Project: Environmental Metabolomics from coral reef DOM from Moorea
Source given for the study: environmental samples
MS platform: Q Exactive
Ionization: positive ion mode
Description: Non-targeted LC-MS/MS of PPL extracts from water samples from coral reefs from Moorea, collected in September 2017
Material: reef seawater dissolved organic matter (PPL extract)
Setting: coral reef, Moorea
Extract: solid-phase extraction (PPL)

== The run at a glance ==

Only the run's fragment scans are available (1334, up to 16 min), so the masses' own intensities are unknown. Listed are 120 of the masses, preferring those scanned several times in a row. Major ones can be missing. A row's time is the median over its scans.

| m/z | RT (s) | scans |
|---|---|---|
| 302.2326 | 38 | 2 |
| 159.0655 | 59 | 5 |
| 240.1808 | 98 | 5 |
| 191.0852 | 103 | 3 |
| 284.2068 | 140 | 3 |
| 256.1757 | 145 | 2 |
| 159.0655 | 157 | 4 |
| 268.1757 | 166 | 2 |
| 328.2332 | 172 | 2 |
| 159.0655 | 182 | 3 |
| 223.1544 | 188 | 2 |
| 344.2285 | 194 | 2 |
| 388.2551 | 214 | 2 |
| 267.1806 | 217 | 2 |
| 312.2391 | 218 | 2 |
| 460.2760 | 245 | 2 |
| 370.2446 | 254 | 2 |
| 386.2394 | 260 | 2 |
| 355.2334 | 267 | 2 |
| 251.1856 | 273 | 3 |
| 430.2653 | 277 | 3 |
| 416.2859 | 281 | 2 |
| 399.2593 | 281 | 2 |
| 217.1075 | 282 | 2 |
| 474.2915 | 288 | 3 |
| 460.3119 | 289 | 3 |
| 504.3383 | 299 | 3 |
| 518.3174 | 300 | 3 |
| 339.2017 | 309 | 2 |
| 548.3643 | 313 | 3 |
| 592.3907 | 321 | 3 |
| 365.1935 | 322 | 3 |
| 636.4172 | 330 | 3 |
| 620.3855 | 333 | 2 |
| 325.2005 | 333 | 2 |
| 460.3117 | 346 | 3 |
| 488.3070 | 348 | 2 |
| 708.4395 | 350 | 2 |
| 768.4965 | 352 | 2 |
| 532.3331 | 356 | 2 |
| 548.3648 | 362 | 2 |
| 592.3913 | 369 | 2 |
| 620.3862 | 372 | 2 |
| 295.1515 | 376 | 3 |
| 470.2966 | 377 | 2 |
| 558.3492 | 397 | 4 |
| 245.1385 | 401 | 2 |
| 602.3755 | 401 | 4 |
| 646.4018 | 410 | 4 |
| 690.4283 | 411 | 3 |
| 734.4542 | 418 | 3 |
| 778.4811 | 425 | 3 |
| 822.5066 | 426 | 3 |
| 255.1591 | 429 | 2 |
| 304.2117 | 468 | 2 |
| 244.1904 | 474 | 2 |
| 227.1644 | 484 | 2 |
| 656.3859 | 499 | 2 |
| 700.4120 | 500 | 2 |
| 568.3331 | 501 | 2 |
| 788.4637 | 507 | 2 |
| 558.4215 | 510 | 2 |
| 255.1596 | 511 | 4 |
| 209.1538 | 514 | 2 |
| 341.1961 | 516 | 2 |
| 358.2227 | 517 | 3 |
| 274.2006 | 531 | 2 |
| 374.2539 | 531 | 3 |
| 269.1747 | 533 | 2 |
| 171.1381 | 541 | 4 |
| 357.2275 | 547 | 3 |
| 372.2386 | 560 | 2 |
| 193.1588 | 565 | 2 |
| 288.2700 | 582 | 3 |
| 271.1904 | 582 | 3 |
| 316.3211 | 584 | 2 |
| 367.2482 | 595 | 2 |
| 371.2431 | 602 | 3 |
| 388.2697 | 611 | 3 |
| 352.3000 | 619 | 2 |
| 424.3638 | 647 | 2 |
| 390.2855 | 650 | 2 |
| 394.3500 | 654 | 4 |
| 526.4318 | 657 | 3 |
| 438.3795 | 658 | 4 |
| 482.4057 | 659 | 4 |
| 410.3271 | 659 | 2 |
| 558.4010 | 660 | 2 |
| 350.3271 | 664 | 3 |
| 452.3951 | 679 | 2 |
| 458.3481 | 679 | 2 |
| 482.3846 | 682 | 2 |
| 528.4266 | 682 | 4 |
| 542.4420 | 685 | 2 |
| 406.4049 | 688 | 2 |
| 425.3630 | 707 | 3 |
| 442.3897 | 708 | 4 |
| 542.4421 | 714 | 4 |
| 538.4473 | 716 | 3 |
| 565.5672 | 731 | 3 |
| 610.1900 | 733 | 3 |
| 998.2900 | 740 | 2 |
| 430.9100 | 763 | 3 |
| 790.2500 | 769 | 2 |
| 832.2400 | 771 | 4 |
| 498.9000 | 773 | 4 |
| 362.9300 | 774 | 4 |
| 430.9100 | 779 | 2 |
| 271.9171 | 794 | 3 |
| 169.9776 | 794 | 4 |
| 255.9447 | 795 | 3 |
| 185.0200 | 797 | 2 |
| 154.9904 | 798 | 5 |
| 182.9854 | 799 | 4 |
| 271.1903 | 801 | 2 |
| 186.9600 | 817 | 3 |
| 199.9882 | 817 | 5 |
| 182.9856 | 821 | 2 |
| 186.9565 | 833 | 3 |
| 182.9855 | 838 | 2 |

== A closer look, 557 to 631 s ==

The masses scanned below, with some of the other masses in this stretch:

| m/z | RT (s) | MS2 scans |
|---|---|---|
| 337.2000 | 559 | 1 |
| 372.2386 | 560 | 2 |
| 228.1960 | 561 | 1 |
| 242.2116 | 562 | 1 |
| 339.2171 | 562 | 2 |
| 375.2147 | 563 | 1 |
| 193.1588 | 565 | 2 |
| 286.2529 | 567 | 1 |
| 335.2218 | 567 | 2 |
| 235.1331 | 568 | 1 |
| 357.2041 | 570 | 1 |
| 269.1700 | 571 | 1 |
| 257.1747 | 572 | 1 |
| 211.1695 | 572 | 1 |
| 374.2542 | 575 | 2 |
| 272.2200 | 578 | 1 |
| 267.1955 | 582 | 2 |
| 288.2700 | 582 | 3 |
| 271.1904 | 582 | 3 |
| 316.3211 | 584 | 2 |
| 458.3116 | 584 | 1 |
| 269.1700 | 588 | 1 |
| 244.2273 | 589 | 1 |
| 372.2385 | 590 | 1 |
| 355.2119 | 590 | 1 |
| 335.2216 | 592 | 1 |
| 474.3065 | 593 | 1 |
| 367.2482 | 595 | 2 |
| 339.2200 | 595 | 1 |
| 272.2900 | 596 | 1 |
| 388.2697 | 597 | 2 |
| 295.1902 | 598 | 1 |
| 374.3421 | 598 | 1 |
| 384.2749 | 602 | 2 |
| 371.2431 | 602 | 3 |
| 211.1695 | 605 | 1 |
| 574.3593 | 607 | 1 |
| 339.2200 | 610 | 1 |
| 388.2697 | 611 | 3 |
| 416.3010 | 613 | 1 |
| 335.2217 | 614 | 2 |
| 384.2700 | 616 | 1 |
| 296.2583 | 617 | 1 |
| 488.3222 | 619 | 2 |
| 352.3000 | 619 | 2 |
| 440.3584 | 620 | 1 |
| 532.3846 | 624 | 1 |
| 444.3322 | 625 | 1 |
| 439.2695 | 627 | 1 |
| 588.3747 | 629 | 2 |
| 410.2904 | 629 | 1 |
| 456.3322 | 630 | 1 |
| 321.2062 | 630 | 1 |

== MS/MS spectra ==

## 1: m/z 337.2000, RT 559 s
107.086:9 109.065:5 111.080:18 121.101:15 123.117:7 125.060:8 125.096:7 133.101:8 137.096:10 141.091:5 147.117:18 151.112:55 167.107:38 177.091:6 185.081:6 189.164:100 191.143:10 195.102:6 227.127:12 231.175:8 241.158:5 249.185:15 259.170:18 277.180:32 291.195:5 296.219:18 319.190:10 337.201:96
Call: Ion formula probably C19H29O5+.
Assigned peaks: 337.201 = C19H29O5+ (precursor); 319.190 = C19H27O4+ (H2O lost); 291.195 = C18H27O3+ (CH2O2 lost); 277.180 = C17H25O3+ (C2H4O2 lost); 259.170 = C17H23O2+ (C2H6O3 lost); 249.185 = C16H25O2+ (C3H4O3 lost); 241.158 = C17H21O+; 231.175 = C16H23O+; 227.127 = C12H19O4+; 195.102 = C11H15O3+; 191.143 = C13H19O+; 189.164 = C14H21+; 185.081 = C9H13O4+; 177.091 = C11H13O2+; 167.107 = C10H15O2+; 151.112 = C10H15O+; 147.117 = C11H15+; 141.091 = C8H13O2+; 137.096 = C9H13O+; 133.101 = C10H13+; 125.096 = C8H13O+; 125.060 = C7H9O2+; 123.117 = C9H15+; 121.101 = C9H13+; 111.080 = C7H11O+; 109.065 = C7H9O+; 107.086 = C8H11+

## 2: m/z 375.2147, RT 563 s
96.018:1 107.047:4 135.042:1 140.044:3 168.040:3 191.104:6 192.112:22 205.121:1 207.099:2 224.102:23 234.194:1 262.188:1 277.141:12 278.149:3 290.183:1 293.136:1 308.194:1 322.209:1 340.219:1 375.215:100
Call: C20H32NaO5+; most likely C20H32O5 as [M+Na]+. No structure assigned.
Assigned peaks: 375.215 = C20H32NaO5+ (precursor); 277.141 = C14H22NaO4+ (C6H10O lost); 207.099 = C10H16NaO3+; 191.104 = C10H16NaO2+; 107.047 = C5H8NaO+

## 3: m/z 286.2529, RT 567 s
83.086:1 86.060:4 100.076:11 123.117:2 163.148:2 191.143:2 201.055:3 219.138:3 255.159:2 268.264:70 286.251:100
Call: By mass alone: 86.060 C4H8NO+. Formula: undetermined. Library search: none.

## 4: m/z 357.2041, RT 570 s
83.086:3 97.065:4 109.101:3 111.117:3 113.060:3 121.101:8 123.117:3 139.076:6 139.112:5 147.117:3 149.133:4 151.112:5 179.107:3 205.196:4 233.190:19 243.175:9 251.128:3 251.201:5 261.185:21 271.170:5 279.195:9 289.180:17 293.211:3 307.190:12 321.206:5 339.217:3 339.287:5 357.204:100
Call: Ion formula probably C20H30NaO4+.
Assigned peaks: 357.204 = C20H30NaO4+ (precursor); 321.206 = C19H29O4+ (CHNa lost); 307.190 = C18H27O4+ (C2H3Na lost); 293.211 = C18H29O3+ (C2HNaO lost); 289.180 = C18H25O3+ (C2H5NaO lost); 279.195 = C17H27O3+ (C3H3NaO lost); 271.170 = C18H23O2+; 261.185 = C17H25O2+ (C3H5NaO2 lost); 251.201 = C16H27O2+; 251.128 = C14H19O4+; 243.175 = C17H23O+; 233.190 = C16H25O+; 205.196 = C15H25+; 179.107 = C11H15O2+; 151.112 = C10H15O+; 149.133 = C11H17+; 147.117 = C11H15+; 139.112 = C9H15O+; 139.076 = C8H11O2+; 123.117 = C9H15+; 121.101 = C9H13+; 113.060 = C6H9O2+; 111.117 = C8H15+; 109.101 = C8H13+; 97.065 = C6H9O+; 83.086 = C6H11+

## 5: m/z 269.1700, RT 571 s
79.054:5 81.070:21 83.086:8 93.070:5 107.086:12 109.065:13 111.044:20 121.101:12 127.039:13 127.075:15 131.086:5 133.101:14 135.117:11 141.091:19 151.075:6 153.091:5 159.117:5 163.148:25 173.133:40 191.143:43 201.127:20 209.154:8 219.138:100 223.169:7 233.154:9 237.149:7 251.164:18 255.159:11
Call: By mass alone: 163.148 C12H19+, 135.117 C10H15+, 133.101 C10H13+, 121.101 C9H13+, 109.065 C7H9O+, 107.086 C8H11+, 93.070 C7H9+, 83.086 C6H11+, 81.070 C6H9+, 79.054 C6H7+. Formula: undetermined. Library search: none.

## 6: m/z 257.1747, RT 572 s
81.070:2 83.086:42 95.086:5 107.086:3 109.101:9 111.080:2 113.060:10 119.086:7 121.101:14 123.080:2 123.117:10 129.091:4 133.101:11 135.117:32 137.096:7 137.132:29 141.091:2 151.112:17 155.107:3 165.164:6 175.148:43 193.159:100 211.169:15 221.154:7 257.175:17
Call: The ion is C14H25O4+. This scan alone may not settle the call.
Assigned peaks: 257.175 = C14H25O4+ (precursor); 221.154 = C14H21O2+ (2 H2O lost); 211.169 = C13H23O2+ (CH2O2 lost); 193.159 = C13H21O+ (CH2O2 + H2O lost); 175.148 = C13H19+; 165.164 = C12H21+ (C2H4O4 lost); 151.112 = C10H15O+; 137.132 = C10H17+; 137.096 = C9H13O+; 135.117 = C10H15+; 133.101 = C10H13+; 129.091 = C7H13O2+; 123.117 = C9H15+; 121.101 = C9H13+; 119.086 = C9H11+; 113.060 = C6H9O2+; 109.101 = C8H13+; 95.086 = C7H11+; 83.086 = C6H11+

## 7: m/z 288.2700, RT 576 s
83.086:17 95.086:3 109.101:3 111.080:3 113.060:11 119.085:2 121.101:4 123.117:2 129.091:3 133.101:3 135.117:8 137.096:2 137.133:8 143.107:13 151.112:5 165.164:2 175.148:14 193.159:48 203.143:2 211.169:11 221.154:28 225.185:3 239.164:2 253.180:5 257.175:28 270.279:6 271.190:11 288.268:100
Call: By mass alone: 137.133 C10H17+, 135.117 C10H15+, 133.101 C10H13+, 121.101 C9H13+, 109.101 C8H13+, 95.086 C7H11+, 83.086 C6H11+. Formula: undetermined. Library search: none.

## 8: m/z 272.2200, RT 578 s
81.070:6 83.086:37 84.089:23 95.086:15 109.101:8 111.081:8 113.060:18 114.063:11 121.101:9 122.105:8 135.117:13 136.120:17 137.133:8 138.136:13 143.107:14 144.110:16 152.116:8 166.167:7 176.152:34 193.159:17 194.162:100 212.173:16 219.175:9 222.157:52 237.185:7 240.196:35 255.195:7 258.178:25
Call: By mass alone: 109.101 C8H13+. Formula: undetermined. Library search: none.

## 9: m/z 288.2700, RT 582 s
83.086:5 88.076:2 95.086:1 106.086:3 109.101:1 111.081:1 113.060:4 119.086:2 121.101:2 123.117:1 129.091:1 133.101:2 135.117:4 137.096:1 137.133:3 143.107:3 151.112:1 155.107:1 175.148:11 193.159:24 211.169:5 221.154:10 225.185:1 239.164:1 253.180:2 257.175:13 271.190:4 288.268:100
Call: By mass alone: 137.133 C10H17+, 135.117 C10H15+, 133.101 C10H13+, 121.101 C9H13+, 119.086 C9H11+, 88.076 C4H10NO+, 83.086 C6H11+. Formula: undetermined. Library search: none.

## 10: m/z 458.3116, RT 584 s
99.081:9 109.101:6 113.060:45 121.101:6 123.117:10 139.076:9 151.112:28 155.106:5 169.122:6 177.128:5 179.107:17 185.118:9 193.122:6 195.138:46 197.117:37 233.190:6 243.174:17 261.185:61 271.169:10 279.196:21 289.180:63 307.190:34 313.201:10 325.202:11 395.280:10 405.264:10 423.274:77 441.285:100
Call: Ion formula probably C24H44NO7+.
Assigned peaks: 441.285 = C24H41O7+ (NH3 lost); 423.274 = C24H39O6+ (H2O + NH3 lost); 405.264 = C24H37O5+ (2 H2O + NH3 lost); 395.280 = C23H39O5+ (CH5NO2 lost); 325.202 = C18H29O5+; 313.201 = C17H29O5+; 279.196 = C17H27O3+; 243.174 = C17H23O+; 233.190 = C16H25O+; 197.117 = C11H17O3+; 195.138 = C12H19O2+; 193.122 = C12H17O2+; 185.118 = C10H17O3+; 179.107 = C11H15O2+; 177.128 = C12H17O+; 169.122 = C10H17O2+; 155.106 = C9H15O2+; 151.112 = C10H15O+; 139.076 = C8H11O2+; 123.117 = C9H15+; 121.101 = C9H13+; 113.060 = C6H9O2+; 109.101 = C8H13+; 99.081 = C6H11O+

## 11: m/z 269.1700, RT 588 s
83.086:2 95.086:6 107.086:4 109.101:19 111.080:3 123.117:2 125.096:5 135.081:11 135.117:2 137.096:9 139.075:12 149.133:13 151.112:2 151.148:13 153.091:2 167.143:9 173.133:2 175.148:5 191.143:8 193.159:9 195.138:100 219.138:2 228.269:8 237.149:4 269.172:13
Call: By mass alone: 167.143 C11H19O+, 151.148 C11H19+, 149.133 C11H17+, 137.096 C9H13O+, 135.081 C9H11O+, 109.101 C8H13+, 95.086 C7H11+. Formula: undetermined. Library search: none.

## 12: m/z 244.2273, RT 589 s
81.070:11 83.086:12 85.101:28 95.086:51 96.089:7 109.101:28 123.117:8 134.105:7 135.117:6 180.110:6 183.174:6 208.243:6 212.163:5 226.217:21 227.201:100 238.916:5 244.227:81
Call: [M+H]+ of C14H29NO2; a weak lead is N-lauroylethanolamine, CCCCCCCCCCCC(=O)NCCO or something close to it. Class: Organonitrogen compounds.
Assigned peaks: 244.227 = C14H30NO2+ (precursor); 227.201 = C14H27O2+ (NH3 lost); 226.217 = C14H28NO+ (H2O lost); 183.174 = C12H23O+ (C2H7NO lost); 123.117 = C9H15+; 109.101 = C8H13+; 95.086 = C7H11+; 85.101 = C6H13+; 83.086 = C6H11+; 81.070 = C6H9+

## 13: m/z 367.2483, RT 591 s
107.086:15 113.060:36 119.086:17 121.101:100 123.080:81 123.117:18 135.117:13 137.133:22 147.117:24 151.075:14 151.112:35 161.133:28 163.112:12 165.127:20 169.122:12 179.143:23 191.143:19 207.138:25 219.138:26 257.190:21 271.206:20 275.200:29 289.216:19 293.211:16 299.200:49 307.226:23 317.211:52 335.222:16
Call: C21H35O5+; most likely C21H34O5 as [M+H]+. No structure assigned.
Assigned peaks: 335.222 = C20H31O4+ (CH4O lost); 317.211 = C20H29O3+; 307.226 = C19H31O3+ (C2H4O2 lost); 299.200 = C20H27O2+; 293.211 = C18H29O3+ (C3H6O2 lost); 289.216 = C19H29O2+ (C2H6O3 lost); 275.200 = C18H27O2+ (C3H8O3 lost); 271.206 = C19H27O+; 257.190 = C18H25O+; 219.138 = C14H19O2+; 207.138 = C13H19O2+; 191.143 = C13H19O+; 179.143 = C12H19O+; 169.122 = C10H17O2+; 165.127 = C11H17O+; 163.112 = C11H15O+; 161.133 = C12H17+; 151.112 = C10H15O+; 151.075 = C9H11O2+; 147.117 = C11H15+; 137.133 = C10H17+; 135.117 = C10H15+; 123.117 = C9H15+; 123.080 = C8H11O+; 121.101 = C9H13+; 119.086 = C9H11+; 113.060 = C6H9O2+; 107.086 = C8H11+

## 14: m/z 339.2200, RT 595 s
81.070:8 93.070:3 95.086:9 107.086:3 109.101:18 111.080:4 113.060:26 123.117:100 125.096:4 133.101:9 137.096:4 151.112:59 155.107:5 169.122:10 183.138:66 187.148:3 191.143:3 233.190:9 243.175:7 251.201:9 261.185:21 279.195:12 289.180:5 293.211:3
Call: By mass alone: 151.112 C10H15O+, 133.101 C10H13+, 123.117 C9H15+, 113.060 C6H9O2+, 109.101 C8H13+, 95.086 C7H11+, 81.070 C6H9+. Ranked ion formulas (unconfirmed): C16H35O5S+ 0.08. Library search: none.

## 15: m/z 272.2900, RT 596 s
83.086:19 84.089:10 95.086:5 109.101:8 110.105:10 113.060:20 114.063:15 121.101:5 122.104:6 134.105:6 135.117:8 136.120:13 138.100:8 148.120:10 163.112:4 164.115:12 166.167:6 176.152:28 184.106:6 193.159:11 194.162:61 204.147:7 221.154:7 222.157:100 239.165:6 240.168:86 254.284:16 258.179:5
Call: Formula: undetermined. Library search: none.

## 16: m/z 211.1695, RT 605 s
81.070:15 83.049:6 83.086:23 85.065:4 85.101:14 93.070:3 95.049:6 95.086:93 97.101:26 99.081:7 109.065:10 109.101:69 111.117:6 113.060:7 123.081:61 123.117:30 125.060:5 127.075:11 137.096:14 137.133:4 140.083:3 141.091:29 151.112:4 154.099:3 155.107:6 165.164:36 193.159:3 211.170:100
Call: The ion is C13H23O2+.
Assigned peaks: 211.170 = C13H23O2+ (precursor); 165.164 = C12H21+ (CH2O2 lost); 155.107 = C9H15O2+ (C4H8 lost); 141.091 = C8H13O2+ (C5H10 lost); 137.096 = C9H13O+ (C4H10O lost); 127.075 = C7H11O2+ (C6H12 lost); 125.060 = C7H9O2+ (C6H14 lost); 123.117 = C9H15+ (C4H8O2 lost); 123.081 = C8H11O+ (C5H12O lost); 113.060 = C6H9O2+ (C7H14 lost); 111.117 = C8H15+; 109.101 = C8H13+; 109.065 = C7H9O+; 99.081 = C6H11O+; 97.101 = C7H13+; 95.086 = C7H11+; 95.049 = C6H7O+; 85.101 = C6H13+; 85.065 = C5H9O+; 83.086 = C6H11+; 83.049 = C5H7O+; 81.070 = C6H9+

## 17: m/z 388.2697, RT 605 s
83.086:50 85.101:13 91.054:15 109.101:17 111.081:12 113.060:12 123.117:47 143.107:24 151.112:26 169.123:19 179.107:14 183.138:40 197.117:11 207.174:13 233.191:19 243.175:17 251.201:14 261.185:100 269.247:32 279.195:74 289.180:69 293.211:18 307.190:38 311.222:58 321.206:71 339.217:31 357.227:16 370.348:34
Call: The ion is C20H38NO6+.
Assigned peaks: 357.227 = C19H33O6+ (CH5N lost); 339.217 = C19H31O5+; 321.206 = C19H29O4+; 311.222 = C18H31O4+ (C2H7NO2 lost); 307.190 = C18H27O4+; 293.211 = C18H29O3+; 289.180 = C18H25O3+; 279.195 = C17H27O3+; 269.247 = C17H33O2+; 261.185 = C17H25O2+; 251.201 = C16H27O2+; 243.175 = C17H23O+; 207.174 = C14H23O+; 197.117 = C11H17O3+; 183.138 = C11H19O2+; 179.107 = C11H15O2+; 169.123 = C10H17O2+; 151.112 = C10H15O+; 143.107 = C8H15O2+; 123.117 = C9H15+; 113.060 = C6H9O2+; 111.081 = C7H11O+; 109.101 = C8H13+; 91.054 = C7H7+; 85.101 = C6H13+; 83.086 = C6H11+

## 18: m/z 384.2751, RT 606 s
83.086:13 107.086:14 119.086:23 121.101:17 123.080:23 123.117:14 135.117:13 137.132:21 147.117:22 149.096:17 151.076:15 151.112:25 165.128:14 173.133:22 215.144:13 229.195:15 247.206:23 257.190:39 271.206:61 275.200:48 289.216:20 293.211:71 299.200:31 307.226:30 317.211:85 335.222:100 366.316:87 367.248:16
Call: C21H38NO5+; most likely C21H34O5 as [M+NH4]+. No structure assigned.
Assigned peaks: 367.248 = C21H35O5+ (NH3 lost); 335.222 = C20H31O4+; 317.211 = C20H29O3+; 307.226 = C19H31O3+ (C2H7NO2 lost); 299.200 = C20H27O2+; 293.211 = C18H29O3+ (C3H9NO2 lost); 289.216 = C19H29O2+; 275.200 = C18H27O2+; 271.206 = C19H27O+; 257.190 = C18H25O+; 247.206 = C17H27O+; 173.133 = C13H17+; 165.128 = C11H17O+; 151.112 = C10H15O+; 151.076 = C9H11O2+; 149.096 = C10H13O+; 147.117 = C11H15+; 137.132 = C10H17+; 135.117 = C10H15+; 123.117 = C9H15+; 123.080 = C8H11O+; 121.101 = C9H13+; 119.086 = C9H11+; 107.086 = C8H11+; 83.086 = C6H11+

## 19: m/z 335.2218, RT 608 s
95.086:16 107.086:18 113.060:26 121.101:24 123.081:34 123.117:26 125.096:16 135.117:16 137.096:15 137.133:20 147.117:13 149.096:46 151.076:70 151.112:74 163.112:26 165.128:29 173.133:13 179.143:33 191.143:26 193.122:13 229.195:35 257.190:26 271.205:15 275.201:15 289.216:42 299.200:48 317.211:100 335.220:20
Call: The ion is C20H31O4+.
Assigned peaks: 335.220 = C20H31O4+ (precursor); 317.211 = C20H29O3+ (H2O lost); 299.200 = C20H27O2+ (2 H2O lost); 289.216 = C19H29O2+ (CH2O2 lost); 275.201 = C18H27O2+ (C2H4O2 lost); 271.205 = C19H27O+ (CH2O2 + H2O lost); 257.190 = C18H25O+ (C2H6O3 lost); 229.195 = C17H25+; 193.122 = C12H17O2+; 191.143 = C13H19O+; 179.143 = C12H19O+; 173.133 = C13H17+; 165.128 = C11H17O+; 163.112 = C11H15O+; 151.112 = C10H15O+; 151.076 = C9H11O2+; 149.096 = C10H13O+; 147.117 = C11H15+; 137.133 = C10H17+; 137.096 = C9H13O+; 135.117 = C10H15+; 125.096 = C8H13O+; 123.117 = C9H15+; 123.081 = C8H11O+; 121.101 = C9H13+; 113.060 = C6H9O2+; 107.086 = C8H11+; 95.086 = C7H11+

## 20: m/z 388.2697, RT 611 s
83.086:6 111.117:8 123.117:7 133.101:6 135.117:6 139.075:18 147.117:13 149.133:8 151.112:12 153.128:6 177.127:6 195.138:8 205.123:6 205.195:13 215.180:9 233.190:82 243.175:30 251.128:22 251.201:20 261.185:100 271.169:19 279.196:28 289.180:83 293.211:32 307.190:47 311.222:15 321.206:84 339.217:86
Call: C20H38NO6+; most likely C20H34O6 as [M+NH4]+. No structure assigned.
Assigned peaks: 339.217 = C19H31O5+; 321.206 = C19H29O4+; 311.222 = C18H31O4+ (C2H7NO2 lost); 307.190 = C18H27O4+; 293.211 = C18H29O3+; 289.180 = C18H25O3+; 279.196 = C17H27O3+; 271.169 = C18H23O2+; 261.185 = C17H25O2+; 251.201 = C16H27O2+; 243.175 = C17H23O+; 205.195 = C15H25+; 205.123 = C13H17O2+; 195.138 = C12H19O2+; 177.127 = C12H17O+; 153.128 = C10H17O+; 151.112 = C10H15O+; 149.133 = C11H17+; 147.117 = C11H15+; 139.075 = C8H11O2+; 135.117 = C10H15+; 133.101 = C10H13+; 123.117 = C9H15+; 111.117 = C8H15+; 83.086 = C6H11+

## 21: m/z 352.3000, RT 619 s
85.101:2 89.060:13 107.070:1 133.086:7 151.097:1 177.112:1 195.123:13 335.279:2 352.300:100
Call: Ion formula probably C25H38N+. May be an in-source fragment.

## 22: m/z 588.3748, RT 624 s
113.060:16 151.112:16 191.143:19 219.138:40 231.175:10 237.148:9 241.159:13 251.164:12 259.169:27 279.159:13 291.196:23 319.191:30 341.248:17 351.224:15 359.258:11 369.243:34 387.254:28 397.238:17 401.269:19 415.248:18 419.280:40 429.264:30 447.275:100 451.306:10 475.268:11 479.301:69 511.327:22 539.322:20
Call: Ion formula probably C30H54NO10+.
Assigned peaks: 539.322 = C29H47O9+; 511.327 = C28H47O8+ (C2H7NO2 lost); 479.301 = C27H43O7+; 475.268 = C27H39O7+; 451.306 = C26H43O6+; 319.191 = C19H27O4+; 291.196 = C18H27O3+; 279.159 = C16H23O4+; 259.169 = C17H23O2+; 251.164 = C15H23O3+; 241.159 = C17H21O+; 237.148 = C14H21O3+; 231.175 = C16H23O+; 219.138 = C14H19O2+; 191.143 = C13H19O+; 151.112 = C10H15O+; 113.060 = C6H9O2+

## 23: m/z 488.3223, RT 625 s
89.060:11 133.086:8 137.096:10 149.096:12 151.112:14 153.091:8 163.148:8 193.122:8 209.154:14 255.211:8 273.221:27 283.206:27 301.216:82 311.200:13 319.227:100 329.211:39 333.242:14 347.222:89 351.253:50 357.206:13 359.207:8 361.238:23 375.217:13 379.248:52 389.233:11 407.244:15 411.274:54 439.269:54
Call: C25H46NO8+; most likely C25H42O8 as [M+NH4]+. No structure assigned. Some main peaks are unassigned, so the spectrum may be mixed.

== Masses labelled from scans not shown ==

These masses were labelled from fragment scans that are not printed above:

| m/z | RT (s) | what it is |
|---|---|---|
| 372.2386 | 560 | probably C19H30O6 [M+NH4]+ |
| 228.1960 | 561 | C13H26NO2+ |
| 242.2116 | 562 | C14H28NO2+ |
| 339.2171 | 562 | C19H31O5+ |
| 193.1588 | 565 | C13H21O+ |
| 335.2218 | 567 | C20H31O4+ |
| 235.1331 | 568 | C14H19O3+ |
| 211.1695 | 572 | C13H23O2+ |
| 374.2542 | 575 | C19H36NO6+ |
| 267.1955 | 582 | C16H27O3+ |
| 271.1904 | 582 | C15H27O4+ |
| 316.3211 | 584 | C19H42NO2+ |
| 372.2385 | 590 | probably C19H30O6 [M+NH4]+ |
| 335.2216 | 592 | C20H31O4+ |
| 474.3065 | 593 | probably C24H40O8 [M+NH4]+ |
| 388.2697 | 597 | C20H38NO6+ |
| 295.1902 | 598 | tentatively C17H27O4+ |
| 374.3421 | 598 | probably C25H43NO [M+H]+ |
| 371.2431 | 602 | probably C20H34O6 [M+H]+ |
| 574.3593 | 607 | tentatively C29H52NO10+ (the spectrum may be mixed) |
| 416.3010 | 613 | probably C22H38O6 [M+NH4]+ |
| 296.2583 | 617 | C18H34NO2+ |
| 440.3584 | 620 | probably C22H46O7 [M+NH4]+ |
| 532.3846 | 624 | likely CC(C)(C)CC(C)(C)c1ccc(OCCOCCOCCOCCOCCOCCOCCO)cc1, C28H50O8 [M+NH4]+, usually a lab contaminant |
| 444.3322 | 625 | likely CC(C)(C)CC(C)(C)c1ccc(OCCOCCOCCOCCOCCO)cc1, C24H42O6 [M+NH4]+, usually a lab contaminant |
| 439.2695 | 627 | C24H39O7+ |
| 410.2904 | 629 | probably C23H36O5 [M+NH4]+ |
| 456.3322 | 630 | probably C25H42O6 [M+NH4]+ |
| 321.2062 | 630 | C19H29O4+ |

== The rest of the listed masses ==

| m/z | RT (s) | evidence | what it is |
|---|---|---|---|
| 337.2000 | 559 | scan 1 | tentatively C19H29O5+ |
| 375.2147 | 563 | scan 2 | probably C20H32O5 [M+Na]+ |
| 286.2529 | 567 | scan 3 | unknown |
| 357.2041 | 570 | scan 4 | tentatively C20H30NaO4+ |
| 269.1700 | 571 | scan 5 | unknown |
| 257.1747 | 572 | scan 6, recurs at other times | probably C14H25O4+ (perhaps background, or a peak's tail) |
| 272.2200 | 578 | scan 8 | unknown |
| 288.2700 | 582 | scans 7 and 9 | unknown |
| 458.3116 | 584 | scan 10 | tentatively C24H44NO7+ |
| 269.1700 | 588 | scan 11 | unknown |
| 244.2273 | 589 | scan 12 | tentatively N-lauroylethanolamine or an isomer, C14H29NO2 [M+H]+ |
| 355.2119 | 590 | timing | probably [M+H]+ of the molecule that gives 372.2385 (C19H30O6) |
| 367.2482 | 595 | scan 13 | probably C21H34O5 [M+H]+ |
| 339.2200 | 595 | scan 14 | unknown |
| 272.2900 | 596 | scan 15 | unknown |
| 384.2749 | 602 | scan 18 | probably C21H34O5 [M+NH4]+ |
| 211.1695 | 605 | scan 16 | C13H23O2+ |
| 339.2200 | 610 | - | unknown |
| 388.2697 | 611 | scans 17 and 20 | probably C20H34O6 [M+NH4]+ |
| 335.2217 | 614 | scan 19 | C20H31O4+ |
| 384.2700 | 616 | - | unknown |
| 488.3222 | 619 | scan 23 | probably C25H42O8 [M+NH4]+ (the spectrum may be mixed) |
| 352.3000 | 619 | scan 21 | tentatively C25H38N+ |
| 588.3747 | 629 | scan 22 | tentatively C30H54NO10+ |

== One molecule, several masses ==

- At 590 s, 2 masses probably come from one molecule, C19H30O6: 372.2385 [M+NH4]+ and 355.2119 [M+H]+.